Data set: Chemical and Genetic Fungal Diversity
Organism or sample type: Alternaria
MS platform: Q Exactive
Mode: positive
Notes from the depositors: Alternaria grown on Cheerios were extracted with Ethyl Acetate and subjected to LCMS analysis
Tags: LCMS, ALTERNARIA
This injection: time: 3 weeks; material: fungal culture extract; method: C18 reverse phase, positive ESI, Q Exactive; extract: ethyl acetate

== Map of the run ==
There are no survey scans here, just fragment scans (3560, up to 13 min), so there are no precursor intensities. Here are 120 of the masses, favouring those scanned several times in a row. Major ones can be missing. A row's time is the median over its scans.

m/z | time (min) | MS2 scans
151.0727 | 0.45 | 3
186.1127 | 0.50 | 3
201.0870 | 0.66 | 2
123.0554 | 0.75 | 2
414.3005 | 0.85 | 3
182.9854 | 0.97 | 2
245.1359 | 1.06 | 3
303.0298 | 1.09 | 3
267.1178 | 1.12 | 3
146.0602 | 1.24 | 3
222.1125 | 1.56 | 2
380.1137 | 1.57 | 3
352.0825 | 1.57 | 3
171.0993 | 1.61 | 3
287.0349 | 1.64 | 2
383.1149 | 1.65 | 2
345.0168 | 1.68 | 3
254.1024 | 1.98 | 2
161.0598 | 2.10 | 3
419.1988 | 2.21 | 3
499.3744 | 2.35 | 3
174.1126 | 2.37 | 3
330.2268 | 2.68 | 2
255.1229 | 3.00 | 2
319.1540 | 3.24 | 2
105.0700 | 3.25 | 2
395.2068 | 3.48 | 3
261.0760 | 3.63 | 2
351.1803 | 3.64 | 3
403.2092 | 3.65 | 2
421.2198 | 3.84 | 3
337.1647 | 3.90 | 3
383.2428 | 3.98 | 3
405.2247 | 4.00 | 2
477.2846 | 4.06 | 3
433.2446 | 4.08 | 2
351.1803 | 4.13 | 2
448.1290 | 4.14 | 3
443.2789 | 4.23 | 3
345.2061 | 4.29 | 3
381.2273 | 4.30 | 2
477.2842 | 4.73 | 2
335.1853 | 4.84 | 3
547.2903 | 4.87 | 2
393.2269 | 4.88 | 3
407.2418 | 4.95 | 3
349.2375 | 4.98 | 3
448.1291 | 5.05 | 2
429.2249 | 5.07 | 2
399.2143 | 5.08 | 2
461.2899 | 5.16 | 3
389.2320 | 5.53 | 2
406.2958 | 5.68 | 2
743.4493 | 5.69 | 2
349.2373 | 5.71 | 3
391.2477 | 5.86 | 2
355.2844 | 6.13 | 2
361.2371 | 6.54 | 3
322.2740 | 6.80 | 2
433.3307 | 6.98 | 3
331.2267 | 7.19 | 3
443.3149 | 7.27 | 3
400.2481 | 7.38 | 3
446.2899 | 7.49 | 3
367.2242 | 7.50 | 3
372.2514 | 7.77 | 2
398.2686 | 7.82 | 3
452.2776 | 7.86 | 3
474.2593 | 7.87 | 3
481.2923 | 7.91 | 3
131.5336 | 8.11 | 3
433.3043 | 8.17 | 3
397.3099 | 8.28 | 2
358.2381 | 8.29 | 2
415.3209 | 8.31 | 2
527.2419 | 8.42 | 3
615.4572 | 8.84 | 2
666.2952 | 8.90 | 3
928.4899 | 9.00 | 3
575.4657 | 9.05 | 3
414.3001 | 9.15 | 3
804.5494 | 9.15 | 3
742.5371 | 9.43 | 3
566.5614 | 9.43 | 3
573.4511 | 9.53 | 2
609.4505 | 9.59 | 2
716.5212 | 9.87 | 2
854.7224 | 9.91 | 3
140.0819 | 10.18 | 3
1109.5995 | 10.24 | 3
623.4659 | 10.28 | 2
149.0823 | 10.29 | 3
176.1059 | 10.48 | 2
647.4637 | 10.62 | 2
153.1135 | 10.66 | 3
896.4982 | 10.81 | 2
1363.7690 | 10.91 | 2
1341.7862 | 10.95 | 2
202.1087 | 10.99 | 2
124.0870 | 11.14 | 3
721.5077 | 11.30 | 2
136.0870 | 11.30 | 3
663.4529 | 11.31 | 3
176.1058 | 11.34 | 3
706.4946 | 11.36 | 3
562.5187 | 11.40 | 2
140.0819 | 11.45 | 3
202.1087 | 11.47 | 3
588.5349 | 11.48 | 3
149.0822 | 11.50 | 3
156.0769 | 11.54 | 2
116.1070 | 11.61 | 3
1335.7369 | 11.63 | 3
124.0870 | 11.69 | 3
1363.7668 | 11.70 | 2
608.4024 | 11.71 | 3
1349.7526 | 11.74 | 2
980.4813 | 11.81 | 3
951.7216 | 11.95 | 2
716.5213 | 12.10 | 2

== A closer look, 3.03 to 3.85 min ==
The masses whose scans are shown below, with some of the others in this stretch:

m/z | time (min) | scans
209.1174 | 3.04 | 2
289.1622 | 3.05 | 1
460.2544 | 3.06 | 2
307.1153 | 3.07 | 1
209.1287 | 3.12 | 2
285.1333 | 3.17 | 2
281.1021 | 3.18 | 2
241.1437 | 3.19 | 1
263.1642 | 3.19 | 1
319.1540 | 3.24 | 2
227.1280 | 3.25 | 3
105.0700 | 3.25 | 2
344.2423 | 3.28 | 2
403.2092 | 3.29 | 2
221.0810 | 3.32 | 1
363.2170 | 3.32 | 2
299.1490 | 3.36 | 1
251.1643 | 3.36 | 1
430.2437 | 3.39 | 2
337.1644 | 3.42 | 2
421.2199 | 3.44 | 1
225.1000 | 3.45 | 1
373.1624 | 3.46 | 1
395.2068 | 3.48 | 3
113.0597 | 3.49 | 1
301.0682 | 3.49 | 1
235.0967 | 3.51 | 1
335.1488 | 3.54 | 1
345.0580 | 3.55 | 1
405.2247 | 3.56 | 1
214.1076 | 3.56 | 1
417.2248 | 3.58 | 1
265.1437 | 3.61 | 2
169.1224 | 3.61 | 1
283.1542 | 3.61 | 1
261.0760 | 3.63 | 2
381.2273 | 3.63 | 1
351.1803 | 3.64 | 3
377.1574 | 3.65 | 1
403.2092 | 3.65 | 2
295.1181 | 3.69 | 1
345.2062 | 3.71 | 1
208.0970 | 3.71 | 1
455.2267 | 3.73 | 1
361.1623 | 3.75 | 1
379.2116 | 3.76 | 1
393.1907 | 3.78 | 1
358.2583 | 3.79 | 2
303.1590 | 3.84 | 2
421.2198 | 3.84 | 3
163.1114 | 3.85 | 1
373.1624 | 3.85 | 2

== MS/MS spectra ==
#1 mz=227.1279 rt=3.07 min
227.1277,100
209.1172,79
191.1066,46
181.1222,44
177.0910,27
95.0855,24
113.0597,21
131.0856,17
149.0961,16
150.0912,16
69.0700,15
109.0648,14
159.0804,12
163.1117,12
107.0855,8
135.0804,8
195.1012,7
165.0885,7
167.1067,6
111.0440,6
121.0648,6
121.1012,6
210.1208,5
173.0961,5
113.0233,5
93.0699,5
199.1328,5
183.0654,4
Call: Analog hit: 2-((1S)-1-Hydroxypentyl)-4-methoxy-2,3-dihydropyran-6-one | CCCCC(O)C1CC(OC)=CC(=O)O1 | [M+H]+ | delta +12.0000 | +C. Likely C12H18O4, observed as [M+H]+. The scaffold is a hypothesis.
Annotated peaks:
- 69.0700: C5H9+ (C7H10O4 lost)
- 93.0699: C7H9+ (C5H10O4 lost)
- 95.0855: C7H11+ (C5H8O4 lost)
- 107.0855: C8H11+ (C4H8O4 lost)
- 109.0648: C7H9O+ (C5H10O3 lost)
- 111.0440: C6H7O2+ (C6H12O2 lost)
- 113.0597: C6H9O2+ (C6H10O2 lost)
- 121.0648: C8H9O+ (C4H10O3 lost)
- 131.0856: C10H11+
- 135.0804: C9H11O+ (C3H8O3 lost)
- 149.0961: C10H13O+ (C2H6O3 lost)
- 159.0804: C11H11O+
- 163.1117: C11H15O+ (CH2O2 + H2O lost)
- 167.1067: C10H15O2+ (C2H4O2 lost)
- 177.0910: C11H13O2+
- 181.1222: C11H17O2+ (CH2O2 lost)
- 191.1066: C12H15O2+ (2 H2O lost)
- 195.1012: C11H15O3+ (CH4O lost)
- 209.1172: C12H17O3+ (H2O lost)
- 227.1277: C12H19O4+ precursor

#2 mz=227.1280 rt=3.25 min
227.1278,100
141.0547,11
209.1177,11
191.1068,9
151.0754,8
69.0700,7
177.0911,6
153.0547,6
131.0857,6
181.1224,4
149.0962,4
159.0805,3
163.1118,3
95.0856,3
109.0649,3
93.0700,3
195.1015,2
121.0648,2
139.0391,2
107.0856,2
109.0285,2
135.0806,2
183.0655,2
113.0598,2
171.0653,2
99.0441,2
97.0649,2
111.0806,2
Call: Composition C12H19O4+; not identified further.
Annotated peaks:
- 69.0700: C5H9+ (C7H10O4 lost)
- 93.0700: C7H9+ (C5H10O4 lost)
- 95.0856: C7H11+ (C5H8O4 lost)
- 97.0649: C6H9O+ (C6H10O3 lost)
- 99.0441: C5H7O2+ (C7H12O2 lost)
- 107.0856: C8H11+ (C4H8O4 lost)
- 109.0285: C6H5O2+ (C6H14O2 lost)
- 109.0649: C7H9O+ (C5H10O3 lost)
- 111.0806: C7H11O+ (C5H8O3 lost)
- 113.0598: C6H9O2+ (C6H10O2 lost)
- 121.0648: C8H9O+ (C4H10O3 lost)
- 131.0857: C10H11+
- 135.0806: C9H11O+ (C3H8O3 lost)
- 139.0391: C7H7O3+ (C5H12O lost)
- 141.0547: C7H9O3+ (C5H10O lost)
- 149.0962: C10H13O+ (C2H6O3 lost)
- 151.0754: C9H11O2+ (C3H8O2 lost)
- 153.0547: C8H9O3+ (C4H10O lost)
- 159.0805: C11H11O+
- 163.1118: C11H15O+ (CH2O2 + H2O lost)
- 171.0653: C8H11O4+ (C4H8 lost)
- 177.0911: C11H13O2+
- 181.1224: C11H17O2+ (CH2O2 lost)
- 183.0655: C9H11O4+ (C3H8 lost)
- 191.1068: C12H15O2+ (2 H2O lost)
- 195.1015: C11H15O3+ (CH4O lost)
- 209.1177: C12H17O3+ (H2O lost)
- 227.1278: C12H19O4+ precursor

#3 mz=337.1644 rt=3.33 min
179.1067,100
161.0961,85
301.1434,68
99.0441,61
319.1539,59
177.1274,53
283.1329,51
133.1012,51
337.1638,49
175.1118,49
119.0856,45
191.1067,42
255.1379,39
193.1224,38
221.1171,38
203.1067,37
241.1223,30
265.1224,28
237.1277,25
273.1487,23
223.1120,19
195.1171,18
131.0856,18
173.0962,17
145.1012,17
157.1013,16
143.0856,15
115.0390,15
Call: Composition C18H25O6+; not identified further.
Annotated peaks:
- 99.0441: C5H7O2+
- 115.0390: C5H7O3+
- 119.0856: C9H11+
- 131.0856: C10H11+
- 133.1012: C10H13+
- 143.0856: C11H11+ (C7H14O6 lost)
- 145.1012: C11H13+ (C7H12O6 lost)
- 157.1013: C12H13+ (C6H12O6 lost)
- 161.0961: C11H13O+ (C7H12O5 lost)
- 173.0962: C12H13O+ (C6H12O5 lost)
- 175.1118: C12H15O+ (C6H10O5 lost)
- 177.1274: C12H17O+ (C6H8O5 lost)
- 179.1067: C11H15O2+ (C7H10O4 lost)
- 191.1067: C12H15O2+ (C6H10O4 lost)
- 193.1224: C12H17O2+ (C6H8O4 lost)
- 195.1171: C15H15+
- 203.1067: C13H15O2+ (C5H10O4 lost)
- 221.1171: C13H17O3+ (C5H8O3 lost)
- 223.1120: C16H15O+
- 237.1277: C17H17O+
- 241.1223: C16H17O2+
- 255.1379: C17H19O2+
- 265.1224: C18H17O2+
- 273.1487: C17H21O3+ (CH2O2 + H2O lost)
- 283.1329: C18H19O3+ (3 H2O lost)
- 301.1434: C18H21O4+ (2 H2O lost)
- 319.1539: C18H23O5+ (H2O lost)
- 337.1638: C18H25O6+ precursor

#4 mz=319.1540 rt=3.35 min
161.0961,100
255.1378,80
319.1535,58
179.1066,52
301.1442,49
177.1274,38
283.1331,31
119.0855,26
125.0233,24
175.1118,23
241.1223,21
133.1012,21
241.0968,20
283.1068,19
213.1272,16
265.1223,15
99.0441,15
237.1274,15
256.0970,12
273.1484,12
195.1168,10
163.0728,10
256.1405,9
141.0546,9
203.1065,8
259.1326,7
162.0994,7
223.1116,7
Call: Composition C18H23O5+; not identified further.
Annotated peaks:
- 99.0441: C5H7O2+
- 119.0855: C9H11+
- 125.0233: C6H5O3+ (C12H18O2 lost)
- 133.1012: C10H13+ (C8H10O5 lost)
- 141.0546: C7H9O3+ (C11H14O2 lost)
- 161.0961: C11H13O+ (C7H10O4 lost)
- 175.1118: C12H15O+ (C6H8O4 lost)
- 177.1274: C12H17O+ (C6H6O4 lost)
- 179.1066: C11H15O2+ (C7H8O3 lost)
- 195.1168: C15H15+ (C3H8O5 lost)
- 203.1065: C13H15O2+ (C5H8O3 lost)
- 213.1272: C15H17O+ (C3H6O4 lost)
- 223.1116: C16H15O+
- 237.1274: C17H17O+
- 241.1223: C16H17O2+ (C2H6O3 lost)
- 255.1378: C17H19O2+ (CH2O2 + H2O lost)
- 259.1326: C16H19O3+ (C2H4O2 lost)
- 265.1223: C18H17O2+ (3 H2O lost)
- 273.1484: C17H21O3+ (CH2O2 lost)
- 283.1331: C18H19O3+ (2 H2O lost)
- 301.1442: C18H21O4+ (H2O lost)
- 319.1535: C18H23O5+ precursor

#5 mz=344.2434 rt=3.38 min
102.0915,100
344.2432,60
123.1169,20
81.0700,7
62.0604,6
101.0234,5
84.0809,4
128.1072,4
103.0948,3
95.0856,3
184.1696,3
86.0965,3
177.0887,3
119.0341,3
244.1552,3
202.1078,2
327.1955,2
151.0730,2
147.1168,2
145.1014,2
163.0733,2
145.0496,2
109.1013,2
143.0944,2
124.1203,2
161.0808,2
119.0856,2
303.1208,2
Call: Ion C18H34NO5+, likely [M+H]+ of C18H33NO5; structure open. Likely class: Fatty Acyls.
Possible structures for C18H33NO5 [M+H]+ (probability):
- CCCOC(=O)CCC(=O)OC1CC(C)(C)N(CCO)C(C)(C)C1 (in silico) 0.07
- CC(C)OC(=O)CCC(=O)OC1CC(C)(C)N(CCO)C(C)(C)C1 (in silico) 0.04
- none of these 0.89
Annotated peaks:
- 62.0604: C2H8NO+
- 81.0700: C6H9+
- 101.0234: C4H5O3+
- 102.0915: C5H12NO+
- 123.1169: C9H15+
- 344.2432: C18H34NO5+ precursor

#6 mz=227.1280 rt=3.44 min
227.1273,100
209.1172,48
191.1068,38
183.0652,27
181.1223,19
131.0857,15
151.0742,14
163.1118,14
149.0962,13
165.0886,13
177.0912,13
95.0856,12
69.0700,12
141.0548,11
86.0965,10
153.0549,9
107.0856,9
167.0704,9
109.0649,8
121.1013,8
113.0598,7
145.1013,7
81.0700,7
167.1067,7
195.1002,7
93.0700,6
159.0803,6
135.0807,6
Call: Level 4: C12H19O4+.
Annotated peaks:
- 69.0700: C5H9+ (C7H10O4 lost)
- 81.0700: C6H9+ (C6H10O4 lost)
- 93.0700: C7H9+ (C5H10O4 lost)
- 95.0856: C7H11+ (C5H8O4 lost)
- 107.0856: C8H11+ (C4H8O4 lost)
- 109.0649: C7H9O+ (C5H10O3 lost)
- 113.0598: C6H9O2+ (C6H10O2 lost)
- 131.0857: C10H11+
- 135.0807: C9H11O+ (C3H8O3 lost)
- 141.0548: C7H9O3+ (C5H10O lost)
- 145.1013: C11H13+
- 149.0962: C10H13O+ (C2H6O3 lost)
- 153.0549: C8H9O3+ (C4H10O lost)
- 159.0803: C11H11O+
- 163.1118: C11H15O+ (CH2O2 + H2O lost)
- 167.0704: C9H11O3+ (C3H8O lost)
- 167.1067: C10H15O2+ (C2H4O2 lost)
- 177.0912: C11H13O2+
- 181.1223: C11H17O2+ (CH2O2 lost)
- 183.0652: C9H11O4+ (C3H8 lost)
- 191.1068: C12H15O2+ (2 H2O lost)
- 209.1172: C12H17O3+ (H2O lost)
- 227.1273: C12H19O4+ precursor

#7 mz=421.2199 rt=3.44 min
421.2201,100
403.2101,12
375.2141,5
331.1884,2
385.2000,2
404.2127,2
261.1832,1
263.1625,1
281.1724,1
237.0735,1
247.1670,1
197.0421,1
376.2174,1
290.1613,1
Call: Ion C21H34NaO7+, likely [M+Na]+ of C21H34O7; structure open.
Annotated peaks:
- 197.0421: C7H10NaO5+
- 237.0735: C10H14NaO5+ (C11H20O2 lost)
- 247.1670: C14H24NaO2+ (C7H10O5 lost)
- 261.1832: C15H26NaO2+ (C6H8O5 lost)
- 263.1625: C14H24NaO3+ (C7H10O4 lost)
- 281.1724: C14H26NaO4+ (C7H8O3 lost)
- 331.1884: C18H28NaO4+ (C3H6O3 lost)
- 375.2141: C20H32NaO5+ (CH2O2 lost)
- 403.2101: C21H32NaO6+ (H2O lost)
- 421.2201: C21H34NaO7+ precursor

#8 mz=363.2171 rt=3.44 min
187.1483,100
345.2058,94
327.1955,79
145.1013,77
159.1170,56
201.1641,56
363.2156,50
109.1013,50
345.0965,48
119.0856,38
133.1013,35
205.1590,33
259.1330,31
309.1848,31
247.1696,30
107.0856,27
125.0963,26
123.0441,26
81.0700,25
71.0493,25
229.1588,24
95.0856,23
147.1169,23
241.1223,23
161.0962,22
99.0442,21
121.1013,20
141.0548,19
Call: Composition C21H31O5+; not identified further.
Annotated peaks:
- 71.0493: C4H7O+
- 81.0700: C6H9+
- 95.0856: C7H11+
- 99.0442: C5H7O2+
- 107.0856: C8H11+
- 109.1013: C8H13+
- 119.0856: C9H11+
- 123.0441: C7H7O2+
- 125.0963: C8H13O+
- 133.1013: C10H13+
- 141.0548: C7H9O3+
- 145.1013: C11H13+
- 147.1169: C11H15+
- 159.1170: C12H15+
- 161.0962: C11H13O+
- 187.1483: C14H19+ (C7H12O5 lost)
- 201.1641: C15H21+ (C6H10O5 lost)
- 205.1590: C14H21O+ (C7H10O4 lost)
- 229.1588: C16H21O+ (C5H10O4 lost)
- 247.1696: C16H23O2+ (C5H8O3 lost)
- 259.1330: C16H19O3+ (C5H12O2 lost)
- 309.1848: C21H25O2+ (3 H2O lost)
- 327.1955: C21H27O3+ (2 H2O lost)
- 345.2058: C21H29O4+ (H2O lost)
- 363.2156: C21H31O5+ precursor

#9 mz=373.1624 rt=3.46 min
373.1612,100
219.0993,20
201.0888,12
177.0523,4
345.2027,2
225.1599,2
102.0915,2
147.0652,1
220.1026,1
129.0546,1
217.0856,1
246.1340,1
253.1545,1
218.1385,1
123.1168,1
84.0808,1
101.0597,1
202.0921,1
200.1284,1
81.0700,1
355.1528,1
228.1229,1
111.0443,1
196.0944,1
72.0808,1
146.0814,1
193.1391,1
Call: Ion C19H26NaO6+, likely [M+Na]+ of C19H26O6; structure open.
Annotated peaks:
- 101.0597: C5H9O2+
- 123.1168: C9H15+
- 129.0546: C6H9O3+
- 147.0652: C6H11O4+
- 177.0523: C8H10NaO3+ (C11H16O3 lost)
- 201.0888: C11H14NaO2+ (C8H12O4 lost)
- 217.0856: C13H13O3+ (C6H13NaO3 lost)
- 219.0993: C11H16NaO3+ (C8H10O3 lost)
- 373.1612: C19H26NaO6+ precursor

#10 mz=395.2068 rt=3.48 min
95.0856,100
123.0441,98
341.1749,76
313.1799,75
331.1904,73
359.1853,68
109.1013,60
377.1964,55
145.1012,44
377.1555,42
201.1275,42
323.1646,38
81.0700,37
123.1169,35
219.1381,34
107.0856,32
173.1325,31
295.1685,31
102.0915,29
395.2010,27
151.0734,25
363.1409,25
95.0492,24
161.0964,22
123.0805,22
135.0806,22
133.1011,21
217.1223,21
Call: Ion C21H31O7+, likely [M+H]+ of C21H30O7; structure open.
Annotated peaks:
- 81.0700: C6H9+
- 95.0492: C6H7O+
- 95.0856: C7H11+
- 107.0856: C8H11+
- 109.1013: C8H13+
- 123.0441: C7H7O2+
- 123.0805: C8H11O+
- 123.1169: C9H15+
- 133.1011: C10H13+
- 135.0806: C9H11O+
- 145.1012: C11H13+
- 161.0964: C11H13O+
- 173.1325: C13H17+
- 201.1275: C14H17O+ (C7H14O6 lost)
- 217.1223: C14H17O2+ (C7H14O5 lost)
- 219.1381: C14H19O2+ (C7H12O5 lost)
- 295.1685: C20H23O2+
- 313.1799: C20H25O3+
- 323.1646: C21H23O3+
- 331.1904: C20H27O4+ (CH2O2 + H2O lost)
- 341.1749: C21H25O4+ (3 H2O lost)
- 359.1853: C21H27O5+ (2 H2O lost)
- 377.1964: C21H29O6+ (H2O lost)

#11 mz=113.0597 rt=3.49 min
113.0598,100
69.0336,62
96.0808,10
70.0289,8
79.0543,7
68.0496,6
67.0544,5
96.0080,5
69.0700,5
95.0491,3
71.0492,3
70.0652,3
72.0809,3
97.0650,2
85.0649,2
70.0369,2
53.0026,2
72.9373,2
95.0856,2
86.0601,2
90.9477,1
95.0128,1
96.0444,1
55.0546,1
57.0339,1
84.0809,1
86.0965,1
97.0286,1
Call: Composition C6H9O2+; not identified further.
Possible structures for C6H10O3 [M+H-H2O]+ (probability):
- (Hydroxyethyl)methacrylate, C=C(C)C(=O)OCCO 0.39
- none of these 0.61
Annotated peaks:
- 67.0544: C5H7+ (CH2O2 lost)
- 69.0336: C4H5O+ (C2H4O lost)
- 69.0700: C5H9+ (CO2 lost)
- 71.0492: C4H7O+ (C2H2O lost)
- 95.0491: C6H7O+ (H2O lost)
- 113.0598: C6H9O2+ precursor

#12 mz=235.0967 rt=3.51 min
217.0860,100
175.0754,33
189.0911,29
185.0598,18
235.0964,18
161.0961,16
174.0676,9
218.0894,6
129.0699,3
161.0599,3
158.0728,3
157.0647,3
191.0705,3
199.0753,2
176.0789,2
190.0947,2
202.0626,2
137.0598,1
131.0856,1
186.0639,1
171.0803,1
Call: Ion C13H15O4+, likely [M+H]+ of C13H14O4; structure open.
Annotated peaks:
- 161.0961: C11H13O+ (C2H2O3 lost)
- 175.0754: C11H11O2+ (C2H4O2 lost)
- 185.0598: C12H9O2+
- 189.0911: C12H13O2+ (CH2O2 lost)
- 217.0860: C13H13O3+ (H2O lost)
- 235.0964: C13H15O4+ precursor

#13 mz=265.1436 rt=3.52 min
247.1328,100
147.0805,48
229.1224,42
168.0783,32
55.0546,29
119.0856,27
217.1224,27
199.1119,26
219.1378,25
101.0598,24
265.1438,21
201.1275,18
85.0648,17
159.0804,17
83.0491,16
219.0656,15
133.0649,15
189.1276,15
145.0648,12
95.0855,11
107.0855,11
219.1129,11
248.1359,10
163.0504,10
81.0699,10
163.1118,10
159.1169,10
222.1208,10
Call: Composition C15H21O4+; not identified further.
Annotated peaks:
- 55.0546: C4H7+
- 81.0699: C6H9+ (C9H12O4 lost)
- 83.0491: C5H7O+ (C10H14O3 lost)
- 85.0648: C5H9O+ (C10H12O3 lost)
- 95.0855: C7H11+ (C8H10O4 lost)
- 101.0598: C5H9O2+ (C10H12O2 lost)
- 107.0855: C8H11+ (C7H10O4 lost)
- 119.0856: C9H11+ (C6H10O4 lost)
- 133.0649: C9H9O+ (C6H12O3 lost)
- 145.0648: C10H9O+ (C5H12O3 lost)
- 147.0805: C10H11O+ (C5H10O3 lost)
- 159.0804: C11H11O+ (C4H10O3 lost)
- 159.1169: C12H15+ (C3H6O4 lost)
- 163.1118: C11H15O+ (C4H6O3 lost)
- 168.0783: C9H12O3+•
- 189.1276: C13H17O+ (C2H4O3 lost)
- 199.1119: C14H15O+
- 201.1275: C14H17O+ (CH2O2 + H2O lost)
- 217.1224: C14H17O2+ (CH4O2 lost)
- 219.1378: C14H19O2+ (CH2O2 lost)
- 229.1224: C15H17O2+ (2 H2O lost)
- 247.1328: C15H19O3+ (H2O lost)
- 265.1438: C15H21O4+ precursor

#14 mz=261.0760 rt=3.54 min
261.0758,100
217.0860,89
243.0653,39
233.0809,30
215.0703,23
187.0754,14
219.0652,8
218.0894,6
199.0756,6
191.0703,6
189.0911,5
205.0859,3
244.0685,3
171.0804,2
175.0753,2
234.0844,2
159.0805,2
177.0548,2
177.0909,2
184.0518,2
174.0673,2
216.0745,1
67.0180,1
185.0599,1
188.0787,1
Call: Composition C14H13O5+; not identified further.
Annotated peaks:
- 187.0754: C12H11O2+ (C2H2O3 lost)
- 189.0911: C12H13O2+ (C2O3 lost)
- 191.0703: C11H11O3+ (C3H2O2 lost)
- 199.0756: C13H11O2+ (CH2O3 lost)
- 215.0703: C13H11O3+ (CH2O2 lost)
- 217.0860: C13H13O3+ (CO2 lost)
- 219.0652: C12H11O4+ (C2H2O lost)
- 233.0809: C13H13O4+ (CO lost)
- 243.0653: C14H11O4+ (H2O lost)
- 261.0758: C14H13O5+ precursor

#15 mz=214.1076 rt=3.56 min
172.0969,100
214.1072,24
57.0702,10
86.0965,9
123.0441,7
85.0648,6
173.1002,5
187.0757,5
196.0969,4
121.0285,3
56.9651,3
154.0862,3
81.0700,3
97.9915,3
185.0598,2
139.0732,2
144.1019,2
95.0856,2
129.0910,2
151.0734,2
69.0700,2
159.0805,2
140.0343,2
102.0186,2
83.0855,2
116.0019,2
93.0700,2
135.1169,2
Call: Composition C10H16NO4+; not identified further.
Annotated peaks:
- 57.0702: C4H9+ (C6H7NO4 lost)
- 85.0648: C5H9O+ (C5H7NO3 lost)
- 86.0965: C5H12N+ (C5H4O4 lost)
- 123.0441: C7H7O2+ (C3H9NO2 lost)
- 172.0969: C8H14NO3+ (C2H2O lost)
- 214.1072: C10H16NO4+ precursor

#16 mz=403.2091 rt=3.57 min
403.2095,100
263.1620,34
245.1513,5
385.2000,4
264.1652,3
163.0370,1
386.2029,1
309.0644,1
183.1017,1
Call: Ion C21H32NaO6+, likely [M+Na]+ of C21H32O6; structure open.
Annotated peaks:
- 245.1513: C14H22NaO2+ (C7H10O4 lost)
- 263.1620: C14H24NaO3+ (C7H8O3 lost)
- 403.2095: C21H32NaO6+ precursor

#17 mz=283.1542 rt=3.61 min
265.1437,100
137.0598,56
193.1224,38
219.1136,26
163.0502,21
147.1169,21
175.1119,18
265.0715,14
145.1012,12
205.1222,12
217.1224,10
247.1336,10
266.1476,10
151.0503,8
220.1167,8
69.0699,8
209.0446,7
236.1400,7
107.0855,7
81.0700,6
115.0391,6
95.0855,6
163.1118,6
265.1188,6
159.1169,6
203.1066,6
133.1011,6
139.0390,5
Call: Composition C15H23O5+; not identified further.
Annotated peaks:
- 69.0699: C5H9+
- 81.0700: C6H9+
- 95.0855: C7H11+ (C8H12O5 lost)
- 107.0855: C8H11+ (C7H12O5 lost)
- 115.0391: C5H7O3+ (C10H16O2 lost)
- 133.1011: C10H13+ (C5H10O5 lost)
- 137.0598: C8H9O2+ (C7H14O3 lost)
- 139.0390: C7H7O3+ (C8H16O2 lost)
- 145.1012: C11H13+ (C4H10O5 lost)
- 147.1169: C11H15+ (C4H8O5 lost)
- 159.1169: C12H15+ (C3H8O5 lost)
- 163.1118: C11H15O+ (C4H8O4 lost)
- 175.1119: C12H15O+ (C3H8O4 lost)
- 193.1224: C12H17O2+ (C3H6O3 lost)
- 203.1066: C13H15O2+
- 205.1222: C13H17O2+ (C2H6O3 lost)
- 217.1224: C14H17O2+
- 247.1336: C15H19O3+ (2 H2O lost)
- 265.1437: C15H21O4+ (H2O lost)

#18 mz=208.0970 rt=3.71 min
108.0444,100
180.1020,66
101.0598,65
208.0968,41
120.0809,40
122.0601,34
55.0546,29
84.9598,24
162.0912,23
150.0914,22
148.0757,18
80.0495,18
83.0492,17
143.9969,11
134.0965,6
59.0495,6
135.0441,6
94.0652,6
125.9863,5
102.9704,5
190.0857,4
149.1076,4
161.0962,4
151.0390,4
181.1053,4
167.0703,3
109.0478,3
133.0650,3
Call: Composition C11H14NO3+; not identified further.
Possible structures (probability):
- 5-[2-formyl-5-(hydroxymethyl)pyrrol-1-yl]pentanoic acid, O=Cc1ccc(CO)n1CCCCC(=O)O as [M+H-H2O]+ (in silico) 0.06
- CC(C)C1C(=O)OCc2ccc(C=O)n21 as [M+H]+ 0.06
- CC(CC(=O)O)Cn1c(C=O)ccc1CO as [M+H-H2O]+ (in silico) 0.03
- none of these 0.85
Annotated peaks:
- 55.0546: C4H7+ (C7H7NO3 lost)
- 59.0495: C3H7O+ (C8H7NO2 lost)
- 80.0495: C5H6N+ (C6H8O3 lost)
- 83.0492: C5H7O+ (C6H7NO2 lost)
- 94.0652: C6H8N+ (C5H6O3 lost)
- 101.0598: C5H9O2+ (C6H5NO lost)
- 108.0444: C6H6NO+ (C5H8O2 lost)
- 120.0809: C8H10N+ (C3H4O3 lost)
- 122.0601: C7H8NO+ (C4H6O2 lost)
- 134.0965: C9H12N+ (C2H2O3 lost)
- 135.0441: C8H7O2+ (C3H7NO lost)
- 148.0757: C9H10NO+ (C2H4O2 lost)
- 150.0914: C9H12NO+ (C2H2O2 lost)
- 162.0912: C10H12NO+ (CH2O2 lost)
- 180.1020: C10H14NO2+ (CO lost)
- 208.0968: C11H14NO3+ precursor

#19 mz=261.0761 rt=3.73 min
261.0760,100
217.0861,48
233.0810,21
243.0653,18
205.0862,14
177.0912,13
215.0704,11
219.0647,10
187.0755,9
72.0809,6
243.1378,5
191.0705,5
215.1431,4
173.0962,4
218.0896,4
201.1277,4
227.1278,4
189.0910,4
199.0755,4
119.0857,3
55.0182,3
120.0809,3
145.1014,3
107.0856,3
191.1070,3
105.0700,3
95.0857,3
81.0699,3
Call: Ion C14H13O5+, likely [M+H]+ of C14H12O5; structure open.
Possible structures for C14H12O5 [M+H]+ (probability):
- 1-deoxyrubralactone, COc1cc(O)c2c(=O)oc3c(c2c1)C(C)CC3=O 0.05
- COc1cc(O)c2c(=O)oc3c(c2c1)C(=O)CC3C 0.05
- none of these 0.90
Annotated peaks:
- 55.0182: C3H3O+
- 81.0699: C6H9+ (C8H4O5 lost)
- 105.0700: C8H9+ (C6H4O5 lost)
- 145.1014: C11H13+ (C3O5 lost)
- 173.0962: C12H13O+ (C2O4 lost)
- 177.0912: C11H13O2+ (C3O3 lost)
- 187.0755: C12H11O2+ (C2H2O3 lost)
- 189.0910: C12H13O2+ (C2O3 lost)
- 191.0705: C11H11O3+ (C3H2O2 lost)
- 199.0755: C13H11O2+ (CH2O3 lost)
- 205.0862: C12H13O3+ (C2O2 lost)
- 215.0704: C13H11O3+ (CH2O2 lost)
- 217.0861: C13H13O3+ (CO2 lost)
- 219.0647: C12H11O4+ (C2H2O lost)
- 233.0810: C13H13O4+ (CO lost)
- 243.0653: C14H11O4+ (H2O lost)
- 261.0760: C14H13O5+ precursor

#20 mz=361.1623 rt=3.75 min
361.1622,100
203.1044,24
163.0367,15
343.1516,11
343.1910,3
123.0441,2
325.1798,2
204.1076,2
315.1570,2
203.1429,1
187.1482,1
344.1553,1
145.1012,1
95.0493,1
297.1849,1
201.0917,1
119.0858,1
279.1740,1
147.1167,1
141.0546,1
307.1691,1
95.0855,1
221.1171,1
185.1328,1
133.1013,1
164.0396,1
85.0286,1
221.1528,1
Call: Ion C18H26NaO6+, likely [M+Na]+ of C18H26O6; structure open.
Annotated peaks:
- 95.0493: C6H7O+
- 123.0441: C7H7O2+
- 145.1012: C11H13+
- 163.0367: C7H8NaO3+ (C11H18O3 lost)
- 187.1482: C14H19+ (C4H7NaO6 lost)
- 203.1044: C11H16NaO2+ (C7H10O4 lost)
- 203.1429: C14H19O+ (C4H7NaO5 lost)
- 315.1570: C17H24NaO4+ (CH2O2 lost)
- 343.1516: C18H24NaO5+ (H2O lost)
- 361.1622: C18H26NaO6+ precursor

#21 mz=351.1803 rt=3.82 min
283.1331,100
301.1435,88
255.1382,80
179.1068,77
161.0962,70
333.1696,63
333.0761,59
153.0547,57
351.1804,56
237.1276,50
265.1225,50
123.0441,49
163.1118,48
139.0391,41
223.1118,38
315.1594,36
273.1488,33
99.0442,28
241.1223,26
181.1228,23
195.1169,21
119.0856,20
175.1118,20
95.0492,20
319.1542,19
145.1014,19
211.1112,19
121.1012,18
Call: Ion C19H27O6+, likely [M+H]+ of C19H26O6; structure open.
Possible structures for C19H26O6 [M+H]+ (probability):
- COC(=O)C(C)=CCCC(C)=CCC1(CC(=O)O)CC(=O)CCC1=O 0.07
- C=C(CCC(=O)O)C1CCC2(C)OC3=C(CC12)C(=O)C(OC)CC3O (in silico) 0.03
- none of these 0.90
Annotated peaks:
- 95.0492: C6H7O+
- 99.0442: C5H7O2+
- 119.0856: C9H11+
- 123.0441: C7H7O2+
- 139.0391: C7H7O3+
- 145.1014: C11H13+
- 153.0547: C8H9O3+ (C11H18O3 lost)
- 161.0962: C11H13O+ (C8H14O5 lost)
- 163.1118: C11H15O+ (C8H12O5 lost)
- 175.1118: C12H15O+ (C7H12O5 lost)
- 179.1068: C11H15O2+ (C8H12O4 lost)
- 181.1228: C11H17O2+ (C8H10O4 lost)
- 223.1118: C16H15O+
- 237.1276: C17H17O+
- 241.1223: C16H17O2+
- 255.1382: C17H19O2+
- 265.1225: C18H17O2+
- 273.1488: C17H21O3+ (C2H6O3 lost)
- 283.1331: C18H19O3+
- 301.1435: C18H21O4+
- 315.1594: C19H23O4+ (2 H2O lost)
- 319.1542: C18H23O5+ (CH4O lost)
- 333.1696: C19H25O5+ (H2O lost)
- 351.1804: C19H27O6+ precursor

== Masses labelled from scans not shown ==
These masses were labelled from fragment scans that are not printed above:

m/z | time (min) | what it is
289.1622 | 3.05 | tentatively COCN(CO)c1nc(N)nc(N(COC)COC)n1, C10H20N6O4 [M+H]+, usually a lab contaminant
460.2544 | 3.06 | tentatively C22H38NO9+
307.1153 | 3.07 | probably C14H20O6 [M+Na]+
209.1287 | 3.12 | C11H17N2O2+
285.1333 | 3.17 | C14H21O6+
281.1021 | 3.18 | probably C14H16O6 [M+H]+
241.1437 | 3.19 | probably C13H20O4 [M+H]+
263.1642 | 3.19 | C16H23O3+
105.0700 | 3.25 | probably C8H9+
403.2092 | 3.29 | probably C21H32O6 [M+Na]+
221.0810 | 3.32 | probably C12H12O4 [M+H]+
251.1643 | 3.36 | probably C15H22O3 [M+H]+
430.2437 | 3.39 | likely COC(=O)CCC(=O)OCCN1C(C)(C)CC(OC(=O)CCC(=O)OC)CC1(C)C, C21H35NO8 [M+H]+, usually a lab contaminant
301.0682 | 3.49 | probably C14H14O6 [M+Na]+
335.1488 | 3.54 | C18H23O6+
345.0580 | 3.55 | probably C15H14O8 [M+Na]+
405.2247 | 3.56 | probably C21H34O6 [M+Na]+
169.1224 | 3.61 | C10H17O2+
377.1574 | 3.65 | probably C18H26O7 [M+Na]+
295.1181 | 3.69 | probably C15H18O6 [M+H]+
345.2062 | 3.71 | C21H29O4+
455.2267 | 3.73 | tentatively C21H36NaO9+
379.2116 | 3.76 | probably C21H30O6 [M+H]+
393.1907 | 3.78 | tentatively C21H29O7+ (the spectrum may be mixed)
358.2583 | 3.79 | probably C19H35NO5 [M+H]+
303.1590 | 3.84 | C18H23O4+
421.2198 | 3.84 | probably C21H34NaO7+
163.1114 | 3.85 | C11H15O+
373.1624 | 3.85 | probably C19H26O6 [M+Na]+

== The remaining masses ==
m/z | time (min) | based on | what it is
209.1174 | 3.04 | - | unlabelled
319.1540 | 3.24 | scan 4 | C18H23O5+
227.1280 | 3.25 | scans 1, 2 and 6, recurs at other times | probably C12H18O4 [M+H]+ (perhaps background, or a peak's tail)
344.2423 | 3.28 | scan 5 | probably C18H33NO5 [M+H]+
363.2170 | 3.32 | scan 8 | C21H31O5+
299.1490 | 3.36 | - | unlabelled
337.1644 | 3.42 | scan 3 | C18H25O6+
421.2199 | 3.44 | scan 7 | probably C21H34O7 [M+Na]+
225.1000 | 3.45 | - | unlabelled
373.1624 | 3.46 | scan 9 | probably C19H26O6 [M+Na]+
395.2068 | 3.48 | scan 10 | probably C21H30O7 [M+H]+
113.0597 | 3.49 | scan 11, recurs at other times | C6H9O2+ (perhaps background, or a peak's tail)
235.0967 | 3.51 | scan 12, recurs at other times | probably C13H14O4 [M+H]+ (perhaps background, or a peak's tail)
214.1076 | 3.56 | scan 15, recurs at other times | C10H16NO4+ (perhaps background, or a peak's tail)
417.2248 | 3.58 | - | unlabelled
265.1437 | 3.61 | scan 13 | C15H21O4+
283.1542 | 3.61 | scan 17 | C15H23O5+
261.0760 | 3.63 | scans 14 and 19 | probably C14H12O5 [M+H]+
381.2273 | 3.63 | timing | probably [M+H]+ of the molecule that gives 403.2092 (C21H32O6)
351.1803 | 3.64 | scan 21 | probably C19H26O6 [M+H]+
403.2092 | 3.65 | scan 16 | probably C21H32O6 [M+Na]+
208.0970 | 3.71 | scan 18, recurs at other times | C11H14NO3+ (perhaps background, or a peak's tail)
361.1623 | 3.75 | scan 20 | probably C18H26O6 [M+Na]+

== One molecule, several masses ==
- At 3.65 min, 2 masses probably come from one molecule, C21H32O6: 403.2092 [M+Na]+ and 381.2273 [M+H]+.